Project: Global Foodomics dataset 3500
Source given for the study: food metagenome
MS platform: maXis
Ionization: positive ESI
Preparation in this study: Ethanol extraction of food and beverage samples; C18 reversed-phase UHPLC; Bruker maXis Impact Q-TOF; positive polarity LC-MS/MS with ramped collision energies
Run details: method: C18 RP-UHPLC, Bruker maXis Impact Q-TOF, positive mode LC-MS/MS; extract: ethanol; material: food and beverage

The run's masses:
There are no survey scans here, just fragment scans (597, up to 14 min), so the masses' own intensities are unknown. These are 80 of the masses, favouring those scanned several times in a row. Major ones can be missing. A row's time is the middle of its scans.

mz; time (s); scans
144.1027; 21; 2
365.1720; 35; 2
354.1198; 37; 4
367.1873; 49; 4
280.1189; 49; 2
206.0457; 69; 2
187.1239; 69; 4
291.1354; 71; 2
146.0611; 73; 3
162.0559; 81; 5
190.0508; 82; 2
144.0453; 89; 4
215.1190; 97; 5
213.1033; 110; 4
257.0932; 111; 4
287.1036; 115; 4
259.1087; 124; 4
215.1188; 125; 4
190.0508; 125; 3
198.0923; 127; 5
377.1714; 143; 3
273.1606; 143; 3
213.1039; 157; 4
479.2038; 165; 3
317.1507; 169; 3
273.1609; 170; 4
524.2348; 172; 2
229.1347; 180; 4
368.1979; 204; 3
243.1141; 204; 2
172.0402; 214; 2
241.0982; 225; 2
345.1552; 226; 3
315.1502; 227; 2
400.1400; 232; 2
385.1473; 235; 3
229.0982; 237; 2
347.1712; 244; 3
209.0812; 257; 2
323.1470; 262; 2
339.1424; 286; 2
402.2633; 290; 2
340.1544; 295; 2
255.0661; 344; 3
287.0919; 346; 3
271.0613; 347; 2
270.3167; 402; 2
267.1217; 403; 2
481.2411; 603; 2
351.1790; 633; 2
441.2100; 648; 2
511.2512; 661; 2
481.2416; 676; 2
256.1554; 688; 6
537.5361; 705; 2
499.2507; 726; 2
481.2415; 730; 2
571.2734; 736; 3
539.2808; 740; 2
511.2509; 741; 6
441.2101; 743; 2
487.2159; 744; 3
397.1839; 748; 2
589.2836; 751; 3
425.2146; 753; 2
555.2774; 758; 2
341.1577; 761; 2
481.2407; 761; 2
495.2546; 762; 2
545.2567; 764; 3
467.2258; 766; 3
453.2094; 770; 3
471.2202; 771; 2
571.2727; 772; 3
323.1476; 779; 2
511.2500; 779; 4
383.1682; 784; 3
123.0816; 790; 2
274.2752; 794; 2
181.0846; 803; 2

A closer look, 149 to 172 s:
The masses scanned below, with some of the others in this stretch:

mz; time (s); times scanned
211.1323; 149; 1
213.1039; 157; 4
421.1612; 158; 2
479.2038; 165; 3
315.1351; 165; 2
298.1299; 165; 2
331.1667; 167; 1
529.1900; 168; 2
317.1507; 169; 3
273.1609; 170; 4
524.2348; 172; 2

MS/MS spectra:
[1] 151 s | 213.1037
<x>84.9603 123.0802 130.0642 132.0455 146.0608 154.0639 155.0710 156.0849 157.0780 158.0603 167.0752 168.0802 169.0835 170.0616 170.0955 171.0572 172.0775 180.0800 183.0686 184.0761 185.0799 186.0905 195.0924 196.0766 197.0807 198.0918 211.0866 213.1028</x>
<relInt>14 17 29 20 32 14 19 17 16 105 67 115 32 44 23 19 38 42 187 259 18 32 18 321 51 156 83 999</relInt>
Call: C13H13N2O+ fits the precursor's mass; [M+H]+ of C13H12N2O. Structure not assigned.
Assigned peaks:
132.0455 C8H6NO+ loss of C5H7N
146.0608 C9H8NO+ loss of C4H5N
157.0780 C10H9N2+ loss of C3H4O
158.0603 C10H8NO+ loss of C3H5N
167.0752 C12H9N+•
170.0616 C11H8NO+ loss of C2H5N
171.0572 C10H7N2O+ loss of C3H6
172.0775 C11H10NO+ loss of C2H3N
183.0686 C12H9NO+•
184.0761 C12H10NO+ loss of CH3N
195.0924 C13H11N2+ loss of H2O
196.0766 C13H10NO+ loss of NH3
213.1028 C13H13N2O+ precursor

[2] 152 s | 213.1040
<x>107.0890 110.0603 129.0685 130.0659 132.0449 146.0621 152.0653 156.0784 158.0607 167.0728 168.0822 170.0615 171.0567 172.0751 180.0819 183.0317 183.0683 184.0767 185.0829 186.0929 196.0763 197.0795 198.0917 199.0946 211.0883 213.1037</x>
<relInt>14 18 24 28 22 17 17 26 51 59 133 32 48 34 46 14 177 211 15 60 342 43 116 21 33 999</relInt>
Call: Best formula C13H12N2O as [M+H]+; not identified further.
Assigned peaks:
110.0603 C6H8NO+ loss of C7H5N
130.0659 C9H8N+ loss of C4H5NO
132.0449 C8H6NO+ loss of C5H7N
146.0621 C9H8NO+ loss of C4H5N
158.0607 C10H8NO+ loss of C3H5N
168.0822 C12H10N+ loss of CH3NO
170.0615 C11H8NO+ loss of C2H5N
171.0567 C10H7N2O+ loss of C3H6
183.0683 C12H9NO+•
184.0767 C12H10NO+ loss of CH3N
186.0929 C12H12NO+ loss of HCN
196.0763 C13H10NO+ loss of NH3
213.1037 C13H13N2O+ precursor

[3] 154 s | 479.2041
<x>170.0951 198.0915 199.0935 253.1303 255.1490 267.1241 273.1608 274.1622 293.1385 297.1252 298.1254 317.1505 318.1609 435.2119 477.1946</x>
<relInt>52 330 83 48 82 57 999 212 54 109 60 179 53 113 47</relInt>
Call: Losses from the precursor: C6H10O5 to 317.1505. Formula candidates: C23H31N2O9+ 0.22. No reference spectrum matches.

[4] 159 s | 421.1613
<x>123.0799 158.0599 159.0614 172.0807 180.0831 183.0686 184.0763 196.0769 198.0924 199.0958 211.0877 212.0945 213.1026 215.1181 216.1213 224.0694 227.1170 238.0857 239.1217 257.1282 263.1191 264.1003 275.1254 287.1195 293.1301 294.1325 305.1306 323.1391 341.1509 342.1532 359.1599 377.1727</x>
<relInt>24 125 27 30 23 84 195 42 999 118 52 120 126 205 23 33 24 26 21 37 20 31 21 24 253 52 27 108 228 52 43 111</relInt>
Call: Losses from the precursor: CO2 to 377.1727. No confident formula. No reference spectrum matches.

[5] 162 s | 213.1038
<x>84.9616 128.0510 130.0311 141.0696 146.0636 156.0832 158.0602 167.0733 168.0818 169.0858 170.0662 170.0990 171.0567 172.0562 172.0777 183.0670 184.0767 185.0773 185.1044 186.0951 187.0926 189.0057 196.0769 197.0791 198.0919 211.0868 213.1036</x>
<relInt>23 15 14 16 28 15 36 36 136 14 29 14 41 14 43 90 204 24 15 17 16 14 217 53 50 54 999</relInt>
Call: Level 4: C13H13N2O+.
Assigned peaks:
128.0510 C9H6N+ loss of C4H7NO
158.0602 C10H8NO+ loss of C3H5N
167.0733 C12H9N+•
168.0818 C12H10N+ loss of CH3NO
171.0567 C10H7N2O+ loss of C3H6
172.0777 C11H10NO+ loss of C2H3N
184.0767 C12H10NO+ loss of CH3N
196.0769 C13H10NO+ loss of NH3
213.1036 C13H13N2O+ precursor

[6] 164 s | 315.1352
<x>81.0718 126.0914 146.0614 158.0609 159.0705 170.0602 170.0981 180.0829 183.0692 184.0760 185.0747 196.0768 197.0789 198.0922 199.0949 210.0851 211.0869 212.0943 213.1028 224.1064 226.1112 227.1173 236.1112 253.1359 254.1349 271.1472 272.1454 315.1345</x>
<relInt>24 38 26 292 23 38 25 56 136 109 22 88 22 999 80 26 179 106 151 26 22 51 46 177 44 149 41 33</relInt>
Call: C17H19N2O4+; most likely C17H18N2O4 as [M+H]+. No structure assigned.
Assigned peaks:
158.0609 C10H8NO+ loss of C7H11NO3
180.0829 C13H10N+ loss of C4H9NO4
183.0692 C12H9NO+•
184.0760 C12H10NO+ loss of C5H9NO3
196.0768 C13H10NO+ loss of C4H9NO3
198.0922 C13H12NO+ loss of C4H7NO3
211.0869 C13H11N2O+ loss of C4H8O3
212.0943 C10H14NO4+ loss of C7H5N
213.1028 C13H13N2O+ loss of C4H6O3
253.1359 C16H17N2O+ loss of CH2O3
271.1472 C16H19N2O2+ loss of CO2
315.1345 C17H19N2O4+ precursor

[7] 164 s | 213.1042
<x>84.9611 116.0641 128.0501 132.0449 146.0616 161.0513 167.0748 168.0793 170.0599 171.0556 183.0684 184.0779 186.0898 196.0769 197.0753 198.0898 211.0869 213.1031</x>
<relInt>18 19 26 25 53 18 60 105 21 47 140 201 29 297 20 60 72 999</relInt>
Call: Composition C13H13N2O+; not identified further.
Assigned peaks:
128.0501 C9H6N+ loss of C4H7NO
132.0449 C8H6NO+ loss of C5H7N
146.0616 C9H8NO+ loss of C4H5N
167.0748 C12H9N+•
171.0556 C10H7N2O+ loss of C3H6
183.0684 C12H9NO+•
184.0779 C12H10NO+ loss of CH3N
196.0769 C13H10NO+ loss of NH3
213.1031 C13H13N2O+ precursor

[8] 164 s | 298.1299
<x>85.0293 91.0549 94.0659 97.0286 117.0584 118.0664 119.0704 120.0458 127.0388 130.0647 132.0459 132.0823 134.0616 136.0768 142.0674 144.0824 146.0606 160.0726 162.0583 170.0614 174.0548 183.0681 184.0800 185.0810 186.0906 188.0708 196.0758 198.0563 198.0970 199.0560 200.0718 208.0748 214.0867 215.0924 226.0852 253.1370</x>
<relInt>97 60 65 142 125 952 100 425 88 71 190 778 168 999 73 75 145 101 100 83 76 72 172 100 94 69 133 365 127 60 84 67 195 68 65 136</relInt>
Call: C14H20NO6+; most likely C14H19NO6 as [M+H]+. No structure assigned. Class: Organooxygen compounds.
Assigned peaks:
85.0293 C4H5O2+
91.0549 C7H7+
94.0659 C6H8N+
97.0286 C5H5O2+
117.0584 C8H7N+•
118.0664 C8H8N+ loss of C6H12O6
120.0458 C7H6NO+ loss of C7H14O5
127.0388 C6H7O3+ loss of C8H13NO3
132.0459 C8H6NO+ loss of C6H14O5
132.0823 C9H10N+ loss of C5H10O6
134.0616 C8H8NO+ loss of C6H12O5
136.0768 C8H10NO+ loss of C6H10O5
144.0824 C10H10N+ loss of C4H10O6
146.0606 C9H8NO+ loss of C5H12O5
170.0614 C11H8NO+
185.0810 C9H13O4+ loss of C5H7NO2
188.0708 C11H10NO2+
196.0758 C13H10NO+
198.0563 C12H8NO2+
200.0718 C12H10NO2+
214.0867 C13H12NO2+
Possible structures for C14H19NO6 [M+H]+ (probability):
CC(=O)c1ccccc1NC1OC(CO)C(O)C(O)C1O (in silico), p=17%
N-(4-acetylphenyl)-beta-d-galactopyranosylamine, CC(=O)c1ccc(NC2OC(CO)C(O)C(O)C2O)cc1, p=5%
something else, p=78%

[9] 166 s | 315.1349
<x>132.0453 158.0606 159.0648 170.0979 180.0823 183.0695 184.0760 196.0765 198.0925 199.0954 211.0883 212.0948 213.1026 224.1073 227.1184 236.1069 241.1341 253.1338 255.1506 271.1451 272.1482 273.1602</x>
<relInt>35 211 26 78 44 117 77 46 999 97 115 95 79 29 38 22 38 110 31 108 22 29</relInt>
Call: C17H19N2O4+; most likely C17H18N2O4 as [M+H]+. No structure assigned.
Assigned peaks:
158.0606 C10H8NO+ loss of C7H11NO3
170.0979 C12H12N+ loss of C5H7NO4
180.0823 C13H10N+ loss of C4H9NO4
183.0695 C12H9NO+•
184.0760 C12H10NO+ loss of C5H9NO3
196.0765 C13H10NO+ loss of C4H9NO3
198.0925 C13H12NO+ loss of C4H7NO3
211.0883 C13H11N2O+ loss of C4H8O3
213.1026 C13H13N2O+ loss of C4H6O3
253.1338 C16H17N2O+ loss of CH2O3
271.1451 C16H19N2O2+ loss of CO2

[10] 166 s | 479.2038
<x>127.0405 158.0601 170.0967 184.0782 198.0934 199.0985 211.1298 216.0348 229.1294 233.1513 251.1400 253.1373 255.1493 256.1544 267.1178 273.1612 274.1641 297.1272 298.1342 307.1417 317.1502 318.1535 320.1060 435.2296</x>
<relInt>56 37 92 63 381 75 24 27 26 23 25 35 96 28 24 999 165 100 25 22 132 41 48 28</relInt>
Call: Losses from the precursor: C6H10O5 to 317.1502. By mass alone: 127.0405 C6H7O3+. No confident formula. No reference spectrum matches.

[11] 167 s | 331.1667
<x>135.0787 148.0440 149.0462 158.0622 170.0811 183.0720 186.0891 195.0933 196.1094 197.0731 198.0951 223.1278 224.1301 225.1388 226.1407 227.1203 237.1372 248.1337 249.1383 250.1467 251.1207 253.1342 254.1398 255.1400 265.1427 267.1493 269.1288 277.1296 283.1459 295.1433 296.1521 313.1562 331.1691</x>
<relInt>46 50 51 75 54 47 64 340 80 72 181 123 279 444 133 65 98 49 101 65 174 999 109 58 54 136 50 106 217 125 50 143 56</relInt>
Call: C18H23N2O4+; most likely C18H22N2O4 as [M+H]+. No structure assigned.
Assigned peaks:
195.0933 C13H11N2+ loss of C5H12O4
197.0731 C12H9N2O+ loss of C6H14O3
224.1301 C12H18NO3+ loss of C6H5NO
225.1388 C15H17N2+ loss of C3H6O4
227.1203 C14H15N2O+ loss of C4H8O3
249.1383 C14H19NO3+•
250.1467 C14H20NO3+ loss of C4H3NO
251.1207 C16H15N2O+
253.1342 C16H17N2O+ loss of C2H6O3
267.1493 C17H19N2O+ loss of CH2O2 + H2O
269.1288 C16H17N2O2+ loss of C2H6O2
283.1459 C17H19N2O2+ loss of CH4O2
313.1562 C18H21N2O3+ loss of H2O
331.1691 C18H23N2O4+ precursor

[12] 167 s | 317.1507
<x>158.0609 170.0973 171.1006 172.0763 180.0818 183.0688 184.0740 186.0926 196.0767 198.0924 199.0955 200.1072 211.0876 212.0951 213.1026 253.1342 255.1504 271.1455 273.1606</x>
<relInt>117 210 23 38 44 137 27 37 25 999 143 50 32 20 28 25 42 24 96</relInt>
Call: Ion formula probably C17H21N2O4+.
Assigned peaks:
158.0609 C10H8NO+ loss of C7H13NO3
170.0973 C12H12N+ loss of C5H9NO4
180.0818 C13H10N+ loss of C4H11NO4
183.0688 C12H9NO+•
198.0924 C13H12NO+ loss of C4H9NO3
200.1072 C13H14NO+ loss of C4H7NO3
255.1504 C16H19N2O+ loss of CH2O3
273.1606 C16H21N2O2+ loss of CO2

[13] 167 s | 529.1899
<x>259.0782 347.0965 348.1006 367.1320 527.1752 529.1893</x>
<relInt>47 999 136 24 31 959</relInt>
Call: C22H34NaO13+; most likely C22H34O13 as [M+Na]+. No structure assigned. Another ion of the same compound would help confirm this.
Assigned peaks:
259.0782 C18H11O2+
347.0965 C12H20NaO10+ loss of C10H14O3
529.1893 C22H34NaO13+ precursor

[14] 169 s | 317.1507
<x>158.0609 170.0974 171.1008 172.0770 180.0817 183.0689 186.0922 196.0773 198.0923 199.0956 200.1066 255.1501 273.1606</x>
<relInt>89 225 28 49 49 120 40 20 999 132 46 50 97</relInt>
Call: Ion formula probably C17H21N2O4+.
Assigned peaks:
158.0609 C10H8NO+ loss of C7H13NO3
170.0974 C12H12N+ loss of C5H9NO4
172.0770 C11H10NO+ loss of C6H11NO3
180.0817 C13H10N+ loss of C4H11NO4
183.0689 C12H9NO+•
186.0922 C12H12NO+ loss of C5H9NO3
198.0923 C13H12NO+ loss of C4H9NO3
255.1501 C16H19N2O+ loss of CH2O3
273.1606 C16H21N2O2+ loss of CO2

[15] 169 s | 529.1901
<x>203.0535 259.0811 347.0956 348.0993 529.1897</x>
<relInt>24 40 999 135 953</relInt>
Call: C22H34NaO13+; most likely C22H34O13 as [M+Na]+. No structure assigned. Another ion of the same compound would help confirm this.
Assigned peaks:
347.0956 C12H20NaO10+ loss of C10H14O3
529.1897 C22H34NaO13+ precursor

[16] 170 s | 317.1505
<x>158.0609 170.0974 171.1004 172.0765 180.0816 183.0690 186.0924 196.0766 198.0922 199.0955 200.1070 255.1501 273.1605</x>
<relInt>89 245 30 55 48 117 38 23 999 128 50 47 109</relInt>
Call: Ion formula probably C17H21N2O4+.
Assigned peaks:
158.0609 C10H8NO+ loss of C7H13NO3
170.0974 C12H12N+ loss of C5H9NO4
172.0765 C11H10NO+ loss of C6H11NO3
180.0816 C13H10N+ loss of C4H11NO4
183.0690 C12H9NO+•
198.0922 C13H12NO+ loss of C4H9NO3
200.1070 C13H14NO+ loss of C4H7NO3
255.1501 C16H19N2O+ loss of CH2O3
273.1605 C16H21N2O2+ loss of CO2

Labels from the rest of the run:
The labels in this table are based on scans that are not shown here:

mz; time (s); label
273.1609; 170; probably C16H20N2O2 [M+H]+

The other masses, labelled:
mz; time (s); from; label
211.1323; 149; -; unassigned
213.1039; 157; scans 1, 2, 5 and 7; probably C13H12N2O [M+H]+
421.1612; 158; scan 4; unassigned
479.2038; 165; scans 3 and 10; unassigned
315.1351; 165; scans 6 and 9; probably C17H18N2O4 [M+H]+
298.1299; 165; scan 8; probably C14H19NO6 [M+H]+
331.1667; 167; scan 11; probably C18H22N2O4 [M+H]+
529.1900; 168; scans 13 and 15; probably C22H34O13 [M+Na]+
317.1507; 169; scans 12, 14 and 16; tentatively C17H21N2O4+
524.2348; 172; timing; probably [M+NH4]+ of the molecule that gives 529.1900 (C22H34O13)

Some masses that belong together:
- At 168 s, 2 masses probably come from one molecule, C22H34O13: 529.1900 [M+Na]+ and 524.2348 [M+NH4]+.